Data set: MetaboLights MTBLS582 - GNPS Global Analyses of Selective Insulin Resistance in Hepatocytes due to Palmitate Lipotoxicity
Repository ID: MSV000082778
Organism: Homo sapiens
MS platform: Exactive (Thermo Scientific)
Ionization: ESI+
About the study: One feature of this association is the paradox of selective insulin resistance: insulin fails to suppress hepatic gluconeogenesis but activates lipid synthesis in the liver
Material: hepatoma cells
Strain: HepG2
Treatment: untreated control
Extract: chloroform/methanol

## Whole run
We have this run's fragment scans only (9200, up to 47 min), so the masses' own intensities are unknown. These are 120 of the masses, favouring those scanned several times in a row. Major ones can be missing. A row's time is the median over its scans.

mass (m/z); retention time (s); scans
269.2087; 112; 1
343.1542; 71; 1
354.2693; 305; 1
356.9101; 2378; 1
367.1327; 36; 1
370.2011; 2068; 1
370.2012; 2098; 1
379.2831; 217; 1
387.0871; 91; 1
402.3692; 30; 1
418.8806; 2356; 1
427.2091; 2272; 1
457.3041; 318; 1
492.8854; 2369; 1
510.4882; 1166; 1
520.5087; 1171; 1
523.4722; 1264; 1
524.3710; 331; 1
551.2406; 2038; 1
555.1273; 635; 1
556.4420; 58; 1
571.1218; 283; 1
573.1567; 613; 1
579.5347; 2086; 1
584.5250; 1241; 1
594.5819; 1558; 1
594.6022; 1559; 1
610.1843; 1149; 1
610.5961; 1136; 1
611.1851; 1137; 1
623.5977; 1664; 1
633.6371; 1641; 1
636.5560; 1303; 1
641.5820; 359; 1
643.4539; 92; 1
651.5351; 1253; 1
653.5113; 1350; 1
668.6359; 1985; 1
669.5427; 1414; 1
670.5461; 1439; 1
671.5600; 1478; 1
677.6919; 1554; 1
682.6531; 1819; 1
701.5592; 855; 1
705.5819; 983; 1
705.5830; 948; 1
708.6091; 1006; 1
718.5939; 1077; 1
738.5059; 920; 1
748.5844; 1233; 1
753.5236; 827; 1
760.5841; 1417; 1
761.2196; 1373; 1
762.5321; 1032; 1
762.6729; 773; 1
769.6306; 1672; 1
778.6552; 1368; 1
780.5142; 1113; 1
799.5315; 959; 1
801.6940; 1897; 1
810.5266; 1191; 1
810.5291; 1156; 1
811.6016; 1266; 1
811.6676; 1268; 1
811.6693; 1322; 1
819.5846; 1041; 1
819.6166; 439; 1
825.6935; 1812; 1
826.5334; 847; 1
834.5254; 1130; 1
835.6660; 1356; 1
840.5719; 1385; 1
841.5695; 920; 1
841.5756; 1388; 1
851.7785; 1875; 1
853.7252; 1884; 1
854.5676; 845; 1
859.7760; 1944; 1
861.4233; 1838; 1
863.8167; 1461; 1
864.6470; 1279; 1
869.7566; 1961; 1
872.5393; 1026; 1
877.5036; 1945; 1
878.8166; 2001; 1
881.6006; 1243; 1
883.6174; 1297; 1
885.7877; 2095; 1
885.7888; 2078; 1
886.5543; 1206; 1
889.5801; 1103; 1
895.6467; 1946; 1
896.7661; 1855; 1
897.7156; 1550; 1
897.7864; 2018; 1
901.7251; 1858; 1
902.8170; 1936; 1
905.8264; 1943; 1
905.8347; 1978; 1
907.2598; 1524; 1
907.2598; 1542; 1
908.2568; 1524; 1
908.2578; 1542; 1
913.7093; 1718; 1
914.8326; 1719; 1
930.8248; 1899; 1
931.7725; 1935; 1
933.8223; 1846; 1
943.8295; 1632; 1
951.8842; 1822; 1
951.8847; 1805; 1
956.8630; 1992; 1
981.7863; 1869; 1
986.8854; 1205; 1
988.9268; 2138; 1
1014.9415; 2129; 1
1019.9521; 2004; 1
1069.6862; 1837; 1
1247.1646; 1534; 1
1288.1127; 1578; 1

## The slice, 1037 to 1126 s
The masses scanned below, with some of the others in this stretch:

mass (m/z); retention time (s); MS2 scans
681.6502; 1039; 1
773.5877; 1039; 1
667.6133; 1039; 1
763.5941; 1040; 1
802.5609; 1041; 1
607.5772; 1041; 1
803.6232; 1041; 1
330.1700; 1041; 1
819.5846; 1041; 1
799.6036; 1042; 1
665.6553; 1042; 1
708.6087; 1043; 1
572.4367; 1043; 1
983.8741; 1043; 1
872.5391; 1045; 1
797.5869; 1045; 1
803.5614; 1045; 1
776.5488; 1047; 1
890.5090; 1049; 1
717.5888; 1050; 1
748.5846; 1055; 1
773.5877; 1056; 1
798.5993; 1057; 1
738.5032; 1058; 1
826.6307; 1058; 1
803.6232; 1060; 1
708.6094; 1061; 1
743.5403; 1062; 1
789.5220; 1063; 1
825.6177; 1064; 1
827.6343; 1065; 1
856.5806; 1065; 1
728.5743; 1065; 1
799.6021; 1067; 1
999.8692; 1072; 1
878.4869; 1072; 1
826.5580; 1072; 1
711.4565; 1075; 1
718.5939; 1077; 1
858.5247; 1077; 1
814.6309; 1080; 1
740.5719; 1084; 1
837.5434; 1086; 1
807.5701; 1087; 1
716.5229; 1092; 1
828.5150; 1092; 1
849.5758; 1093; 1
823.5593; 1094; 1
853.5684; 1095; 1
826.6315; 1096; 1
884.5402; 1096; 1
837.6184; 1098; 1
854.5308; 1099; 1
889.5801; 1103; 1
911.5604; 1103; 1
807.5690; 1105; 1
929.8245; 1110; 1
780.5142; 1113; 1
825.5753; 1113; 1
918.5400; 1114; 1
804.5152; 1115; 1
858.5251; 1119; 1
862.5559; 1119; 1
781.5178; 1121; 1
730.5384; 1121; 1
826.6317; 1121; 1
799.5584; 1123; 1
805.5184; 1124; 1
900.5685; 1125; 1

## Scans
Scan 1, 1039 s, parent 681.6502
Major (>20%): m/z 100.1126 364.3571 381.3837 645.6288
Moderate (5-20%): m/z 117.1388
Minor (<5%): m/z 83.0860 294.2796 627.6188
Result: The ion is C42H85N2O4+.

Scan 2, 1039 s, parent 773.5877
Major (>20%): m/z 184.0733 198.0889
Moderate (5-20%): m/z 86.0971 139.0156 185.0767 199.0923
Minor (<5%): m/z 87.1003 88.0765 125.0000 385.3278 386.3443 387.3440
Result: The ion is C43H83NO8P+. The selected precursor is its M+1 isotope peak. Estimated probability 0.96.

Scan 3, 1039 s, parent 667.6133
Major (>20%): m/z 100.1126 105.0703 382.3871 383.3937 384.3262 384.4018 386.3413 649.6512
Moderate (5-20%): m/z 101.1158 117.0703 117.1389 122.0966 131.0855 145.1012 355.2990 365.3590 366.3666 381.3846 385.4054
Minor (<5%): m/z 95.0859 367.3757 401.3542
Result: Small ions: 145.1012 C11H13+, 131.0855 C10H11+, 122.0966 C8H12N+, 117.1389 C6H17N2+, 117.0703 C9H9+, 105.0703 C8H9+, 100.1126 C6H14N+.

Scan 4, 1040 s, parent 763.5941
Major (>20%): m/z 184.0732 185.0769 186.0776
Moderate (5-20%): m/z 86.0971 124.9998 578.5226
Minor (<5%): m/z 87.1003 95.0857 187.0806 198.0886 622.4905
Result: Ion formula probably C41H84N2O8P+. Estimated probability 0.68.
Fragment ions: 86.0971 = C5H12N+; 124.9998 = C2H6O4P+; 184.0732 = C5H15NO4P+

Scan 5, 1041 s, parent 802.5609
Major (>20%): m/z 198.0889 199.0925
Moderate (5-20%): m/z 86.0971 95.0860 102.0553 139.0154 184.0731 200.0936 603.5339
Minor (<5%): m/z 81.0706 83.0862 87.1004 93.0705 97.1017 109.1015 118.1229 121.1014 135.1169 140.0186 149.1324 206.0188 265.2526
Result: Small ions: 102.0553 C4H8NO2+, 95.0860 C7H11+, 86.0971 C5H12N+. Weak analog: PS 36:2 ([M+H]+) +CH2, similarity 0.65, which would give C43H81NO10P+.

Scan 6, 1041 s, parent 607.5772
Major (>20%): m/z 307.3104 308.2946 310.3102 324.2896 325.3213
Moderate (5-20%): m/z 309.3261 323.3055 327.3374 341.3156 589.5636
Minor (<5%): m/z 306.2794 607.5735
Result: Likely formula C38H74N2O3 ([M+H]+, ion C38H75N2O3+).

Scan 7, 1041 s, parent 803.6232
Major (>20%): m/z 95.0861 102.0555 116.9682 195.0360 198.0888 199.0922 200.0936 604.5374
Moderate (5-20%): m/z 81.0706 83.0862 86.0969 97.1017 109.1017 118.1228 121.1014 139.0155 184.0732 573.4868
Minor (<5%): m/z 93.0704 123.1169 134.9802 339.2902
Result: Small ions: 121.1014 C9H13+, 118.1228 C6H16NO+, 109.1017 C8H13+, 102.0555 C4H8NO2+, 97.1017 C7H13+, 95.0861 C7H11+, 86.0969 C5H12N+, 83.0862 C6H11+, 81.0706 C6H9+.

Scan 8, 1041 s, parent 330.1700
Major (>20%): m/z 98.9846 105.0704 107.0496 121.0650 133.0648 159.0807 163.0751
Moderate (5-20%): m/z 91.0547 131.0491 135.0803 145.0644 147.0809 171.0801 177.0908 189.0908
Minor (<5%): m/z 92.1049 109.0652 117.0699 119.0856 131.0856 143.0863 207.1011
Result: Tentatively c1cc(OCC2CO2)ccc1Cc1ccc(OCC2CO2)cc1 or a related isomer (C19H20O4, [M+NH4]+). Estimated probability 0.57. Likely class: Benzene and substituted derivatives.
Possible structures for C19H20O4 [M+NH4]+ (probability): 0.15 c1cc(OCC2CO2)ccc1Cc1ccc(OCC2CO2)cc1; 0.12 c1ccc(OCC2CO2)c(Cc2ccccc2OCC2CO2)c1; 0.07 c1ccc(OCC2CO2)c(Cc2ccc(OCC3CO3)cc2)c1; 0.66 other
Fragment ions: 91.0547 = C7H7+; 105.0704 = C8H9+; 107.0496 = C7H7O+; 121.0650 = C8H9O+; 131.0491 = C9H7O+; 133.0648 = C9H9O+; 135.0803 = C9H11O+; 145.0644 = C10H9O+; 147.0809 = C10H11O+; 159.0807 = C11H11O+; 163.0751 = C10H11O2+; 171.0801 = C12H11O+; 177.0908 = C11H13O2+; 189.0908 = C12H13O2+

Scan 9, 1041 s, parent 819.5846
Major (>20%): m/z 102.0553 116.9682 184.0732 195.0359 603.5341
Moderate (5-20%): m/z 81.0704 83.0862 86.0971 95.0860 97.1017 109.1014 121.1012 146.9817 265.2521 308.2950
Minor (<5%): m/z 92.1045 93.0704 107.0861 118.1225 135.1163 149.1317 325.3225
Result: Small ions: 121.1012 C9H13+, 109.1014 C8H13+, 102.0553 C4H8NO2+, 97.1017 C7H13+, 95.0860 C7H11+, 86.0971 C5H12N+, 83.0862 C6H11+, 81.0704 C6H9+.

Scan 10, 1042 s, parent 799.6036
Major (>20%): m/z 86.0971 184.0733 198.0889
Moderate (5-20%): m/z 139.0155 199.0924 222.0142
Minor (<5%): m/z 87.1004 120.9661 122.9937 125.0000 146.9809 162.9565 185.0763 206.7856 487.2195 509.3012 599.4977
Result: Ion formula probably C45H85NO8P+.

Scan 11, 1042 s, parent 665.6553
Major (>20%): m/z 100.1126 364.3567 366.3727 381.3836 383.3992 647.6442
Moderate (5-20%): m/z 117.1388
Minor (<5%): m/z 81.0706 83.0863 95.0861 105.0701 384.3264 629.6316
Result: Likely formula C42H84N2O3 ([M+H]+, ion C42H85N2O3+).

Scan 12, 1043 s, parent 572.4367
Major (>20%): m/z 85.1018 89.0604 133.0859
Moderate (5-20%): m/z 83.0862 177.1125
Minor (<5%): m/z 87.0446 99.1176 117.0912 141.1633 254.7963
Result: Tentatively CCCCCCCCCCOCCOCCOCCOCCOCCOCCOCCOCCOCCO or a related isomer (C28H58O10, [M+NH4]+). Estimated probability 0.52.
Possible structures for C28H58O10 [M+NH4]+ (probability): 0.32 CCCCCCCCCCOCCOCCOCCOCCOCCOCCOCCOCCOCCO; 0.04 CC(C)CCCCCCCOCCOCCOCCOCCOCCOCCOCCOCCOCCO; 0.64 other
Fragment ions: 83.0862 = C6H11+; 85.1018 = C6H13+; 89.0604 = C4H9O2+; 133.0859 = C6H13O3+; 177.1125 = C8H17O4+

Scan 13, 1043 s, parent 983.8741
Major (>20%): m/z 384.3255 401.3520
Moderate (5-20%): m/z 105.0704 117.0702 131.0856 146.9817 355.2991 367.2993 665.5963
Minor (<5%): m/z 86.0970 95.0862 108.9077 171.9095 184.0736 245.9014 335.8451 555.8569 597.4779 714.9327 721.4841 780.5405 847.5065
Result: Small ions: 131.0856 C10H11+, 117.0702 C9H9+, 105.0704 C8H9+.

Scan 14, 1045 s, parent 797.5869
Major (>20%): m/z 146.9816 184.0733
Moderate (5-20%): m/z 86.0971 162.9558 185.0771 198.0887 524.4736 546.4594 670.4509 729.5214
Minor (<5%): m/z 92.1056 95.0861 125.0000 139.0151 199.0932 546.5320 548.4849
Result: Ion formula probably C45H83NO8P+.

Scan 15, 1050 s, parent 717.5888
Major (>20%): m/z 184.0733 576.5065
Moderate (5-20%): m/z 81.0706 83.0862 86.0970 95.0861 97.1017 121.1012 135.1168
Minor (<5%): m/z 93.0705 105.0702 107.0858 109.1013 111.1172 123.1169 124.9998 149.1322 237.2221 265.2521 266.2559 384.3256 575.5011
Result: SM 35:1;O2, C40H81N2O6P, [M+H]+; sphingomyelin by its class-specific fragments.
Fragment ions: 81.0706 = C6H9+; 83.0862 = C6H11+; 86.0970 = C5H12N+; 95.0861 = C7H11+; 97.1017 = C7H13+; 109.1013 = C8H13+; 121.1012 = C9H13+; 124.9998 = C2H6O4P+; 135.1168 = C10H15+; 184.0733 = C5H15NO4P+

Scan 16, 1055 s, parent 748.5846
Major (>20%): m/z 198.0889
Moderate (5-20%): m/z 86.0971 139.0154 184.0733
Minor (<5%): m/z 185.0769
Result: The ion is C41H83NO8P+. Estimated probability 0.98. Likely class: Glycerophospholipids.
Fragment ions: 86.0971 = C5H12N+; 139.0154 = C3H8O4P+; 184.0733 = C5H15NO4P+; 198.0889 = C6H17NO4P+

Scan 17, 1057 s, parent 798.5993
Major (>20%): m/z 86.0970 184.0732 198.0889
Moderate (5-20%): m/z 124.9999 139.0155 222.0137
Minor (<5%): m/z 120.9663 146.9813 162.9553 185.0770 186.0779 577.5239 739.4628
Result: Ion formula probably C45H85NO8P+.
Fragment ions: 86.0970 = C5H12N+; 124.9999 = C2H6O4P+; 139.0155 = C3H8O4P+; 184.0732 = C5H15NO4P+; 198.0889 = C6H17NO4P+

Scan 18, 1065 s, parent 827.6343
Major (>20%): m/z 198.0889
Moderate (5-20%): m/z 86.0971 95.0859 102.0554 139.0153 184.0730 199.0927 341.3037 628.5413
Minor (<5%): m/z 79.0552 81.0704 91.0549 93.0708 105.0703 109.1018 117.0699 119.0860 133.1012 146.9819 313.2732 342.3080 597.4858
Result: Ion formula probably C47H89NO8P+.

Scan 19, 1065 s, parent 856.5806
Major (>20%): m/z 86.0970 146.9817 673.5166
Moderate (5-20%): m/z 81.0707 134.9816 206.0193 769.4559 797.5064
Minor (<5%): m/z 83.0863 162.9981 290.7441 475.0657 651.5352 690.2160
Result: Probably PC 40:6, C48H84NO8P, as [M+Na]+. Estimated probability 0.78.
Fragment ions: 81.0707 = C6H9+; 83.0863 = C6H11+; 86.0970 = C5H12N+; 134.9816 = CH5NaO4P+; 146.9817 = C2H5NaO4P+; 206.0193 = C4H10NNaO5P+; 673.5166 = C36H75NaO7P+

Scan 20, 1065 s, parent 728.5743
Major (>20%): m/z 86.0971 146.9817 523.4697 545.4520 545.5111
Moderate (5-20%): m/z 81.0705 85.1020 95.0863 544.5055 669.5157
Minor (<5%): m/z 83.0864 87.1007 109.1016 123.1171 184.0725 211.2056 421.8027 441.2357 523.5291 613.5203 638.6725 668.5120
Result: Probably SM 34:0;O2, C39H81N2O6P, as [M+Na]+. The selected precursor is its M+1 isotope peak. Estimated probability 0.81.

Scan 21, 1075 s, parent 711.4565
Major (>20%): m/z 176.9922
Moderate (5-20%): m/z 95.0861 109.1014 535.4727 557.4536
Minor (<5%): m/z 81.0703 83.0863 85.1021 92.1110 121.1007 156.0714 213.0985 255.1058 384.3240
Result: Small ions: 109.1014 C8H13+, 95.0861 C7H11+.

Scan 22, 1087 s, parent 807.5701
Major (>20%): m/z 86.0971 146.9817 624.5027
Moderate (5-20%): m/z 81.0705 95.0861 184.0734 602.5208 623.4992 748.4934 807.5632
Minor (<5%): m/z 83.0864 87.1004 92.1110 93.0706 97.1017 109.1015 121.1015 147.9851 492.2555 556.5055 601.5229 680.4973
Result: Tentatively the lipid PC O-36:4;O (C44H82NO8P, [M+Na]+). The selected precursor is its M+1 isotope peak. Estimated probability 0.63.

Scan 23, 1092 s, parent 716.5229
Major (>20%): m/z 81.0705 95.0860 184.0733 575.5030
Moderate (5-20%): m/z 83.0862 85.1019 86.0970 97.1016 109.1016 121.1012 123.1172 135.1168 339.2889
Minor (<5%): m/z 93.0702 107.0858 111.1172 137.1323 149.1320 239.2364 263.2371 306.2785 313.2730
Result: The ion is C39H75NO8P+. Estimated probability 1.00. Likely class: Glycerophospholipids.
Fragment ions: 81.0705 = C6H9+; 83.0862 = C6H11+; 85.1019 = C6H13+; 86.0970 = C5H12N+; 93.0702 = C7H9+; 95.0860 = C7H11+; 97.1016 = C7H13+; 109.1016 = C8H13+; 121.1012 = C9H13+; 123.1172 = C9H15+; 135.1168 = C10H15+; 184.0733 = C5H15NO4P+

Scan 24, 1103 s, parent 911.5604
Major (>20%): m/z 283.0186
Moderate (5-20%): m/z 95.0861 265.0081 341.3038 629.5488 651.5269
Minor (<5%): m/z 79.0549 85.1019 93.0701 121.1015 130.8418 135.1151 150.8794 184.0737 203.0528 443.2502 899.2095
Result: The ion is C47H85NaO13P+.

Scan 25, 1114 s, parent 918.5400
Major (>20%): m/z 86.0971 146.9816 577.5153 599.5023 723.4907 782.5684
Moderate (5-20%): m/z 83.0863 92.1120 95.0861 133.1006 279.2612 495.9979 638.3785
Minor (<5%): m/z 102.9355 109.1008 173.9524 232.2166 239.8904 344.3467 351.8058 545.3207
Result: Small ions: 95.0861 C7H11+, 86.0971 C5H12N+, 83.0863 C6H11+. Possible markers: 86.0971 (leucine or isoleucine immonium).

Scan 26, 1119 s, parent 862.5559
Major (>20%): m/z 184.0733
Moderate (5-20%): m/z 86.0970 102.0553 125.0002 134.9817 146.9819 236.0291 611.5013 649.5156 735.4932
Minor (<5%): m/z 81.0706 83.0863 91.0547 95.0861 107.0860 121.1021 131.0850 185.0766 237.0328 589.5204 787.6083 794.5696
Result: Small ions: 102.0553 C4H8NO2+, 86.0970 C5H12N+.

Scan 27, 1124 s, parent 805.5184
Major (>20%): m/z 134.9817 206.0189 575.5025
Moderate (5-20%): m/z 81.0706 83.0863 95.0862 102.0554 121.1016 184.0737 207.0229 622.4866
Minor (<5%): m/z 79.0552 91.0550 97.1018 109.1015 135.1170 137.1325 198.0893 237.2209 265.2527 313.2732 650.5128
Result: Small ions: 121.1016 C9H13+, 102.0554 C4H8NO2+, 95.0862 C7H11+, 83.0863 C6H11+, 81.0706 C6H9+.

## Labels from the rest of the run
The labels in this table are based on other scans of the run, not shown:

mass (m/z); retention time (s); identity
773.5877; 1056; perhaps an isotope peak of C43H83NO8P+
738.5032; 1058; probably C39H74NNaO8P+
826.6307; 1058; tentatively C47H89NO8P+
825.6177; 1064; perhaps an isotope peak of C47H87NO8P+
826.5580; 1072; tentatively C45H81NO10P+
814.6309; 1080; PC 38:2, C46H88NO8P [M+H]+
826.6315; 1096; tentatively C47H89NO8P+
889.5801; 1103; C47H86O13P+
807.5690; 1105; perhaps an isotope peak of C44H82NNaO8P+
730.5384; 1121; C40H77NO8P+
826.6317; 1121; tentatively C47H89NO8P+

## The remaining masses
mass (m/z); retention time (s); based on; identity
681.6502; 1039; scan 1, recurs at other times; probably C42H85N2O4+ (perhaps background, or a peak's tail)
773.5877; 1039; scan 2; perhaps an isotope peak of C43H83NO8P+
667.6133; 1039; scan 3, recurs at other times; unlabelled (perhaps background, or a peak's tail)
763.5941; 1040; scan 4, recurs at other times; tentatively C41H84N2O8P+ (perhaps background, or a peak's tail)
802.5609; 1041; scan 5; unlabelled
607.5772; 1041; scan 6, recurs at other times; probably C38H74N2O3 [M+H]+ (perhaps background, or a peak's tail)
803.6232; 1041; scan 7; unlabelled
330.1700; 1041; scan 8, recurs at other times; tentatively c1cc(OCC2CO2)ccc1Cc1ccc(OCC2CO2)cc1 or an isomer, C19H20O4 [M+NH4]+, usually a lab contaminant (perhaps background, or a peak's tail)
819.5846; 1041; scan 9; unlabelled
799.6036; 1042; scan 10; perhaps an isotope peak of C45H85NO8P+
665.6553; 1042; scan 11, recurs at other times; probably C42H84N2O3 [M+H]+ (perhaps background, or a peak's tail)
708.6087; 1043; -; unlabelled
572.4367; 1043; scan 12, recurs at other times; tentatively CCCCCCCCCCOCCOCCOCCOCCOCCOCCOCCOCCOCCO or an isomer, C28H58O10 [M+NH4]+, usually a lab contaminant (perhaps background, or a peak's tail)
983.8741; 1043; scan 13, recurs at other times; unlabelled (perhaps background, or a peak's tail)
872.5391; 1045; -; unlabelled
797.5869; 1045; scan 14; perhaps an isotope peak of C45H83NO8P+
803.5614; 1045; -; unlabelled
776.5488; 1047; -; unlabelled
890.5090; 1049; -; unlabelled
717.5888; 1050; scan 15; SM 35:1;O2, C40H81N2O6P [M+H]+
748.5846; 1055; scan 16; C41H83NO8P+
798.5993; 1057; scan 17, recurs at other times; tentatively C45H85NO8P+ (perhaps background, or a peak's tail)
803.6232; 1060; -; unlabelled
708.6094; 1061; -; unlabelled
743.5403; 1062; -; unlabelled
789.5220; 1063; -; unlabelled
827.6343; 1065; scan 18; perhaps an isotope peak of C47H89NO8P+
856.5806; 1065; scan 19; likely PC 40:6, C48H84NO8P [M+Na]+
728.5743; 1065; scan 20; perhaps an isotope peak of C39H81N2NaO6P+
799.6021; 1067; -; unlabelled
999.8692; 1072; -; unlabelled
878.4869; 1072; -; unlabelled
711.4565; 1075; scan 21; unlabelled
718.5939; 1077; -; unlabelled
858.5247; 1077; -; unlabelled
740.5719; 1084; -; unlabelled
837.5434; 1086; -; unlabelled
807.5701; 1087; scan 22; perhaps an isotope peak of C44H82NNaO8P+
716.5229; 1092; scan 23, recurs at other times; C39H75NO8P+ (perhaps background, or a peak's tail)
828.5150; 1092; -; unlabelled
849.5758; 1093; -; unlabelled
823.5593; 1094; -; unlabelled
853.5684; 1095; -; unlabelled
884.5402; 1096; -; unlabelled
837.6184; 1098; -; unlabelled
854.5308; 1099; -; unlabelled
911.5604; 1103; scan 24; probably C47H85NaO13P+
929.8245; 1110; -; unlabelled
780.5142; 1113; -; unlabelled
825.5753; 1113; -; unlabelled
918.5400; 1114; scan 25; unlabelled
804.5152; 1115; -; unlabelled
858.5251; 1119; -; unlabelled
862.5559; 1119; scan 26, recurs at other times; unlabelled (perhaps background, or a peak's tail)
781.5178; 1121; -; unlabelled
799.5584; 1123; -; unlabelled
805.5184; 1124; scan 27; unlabelled
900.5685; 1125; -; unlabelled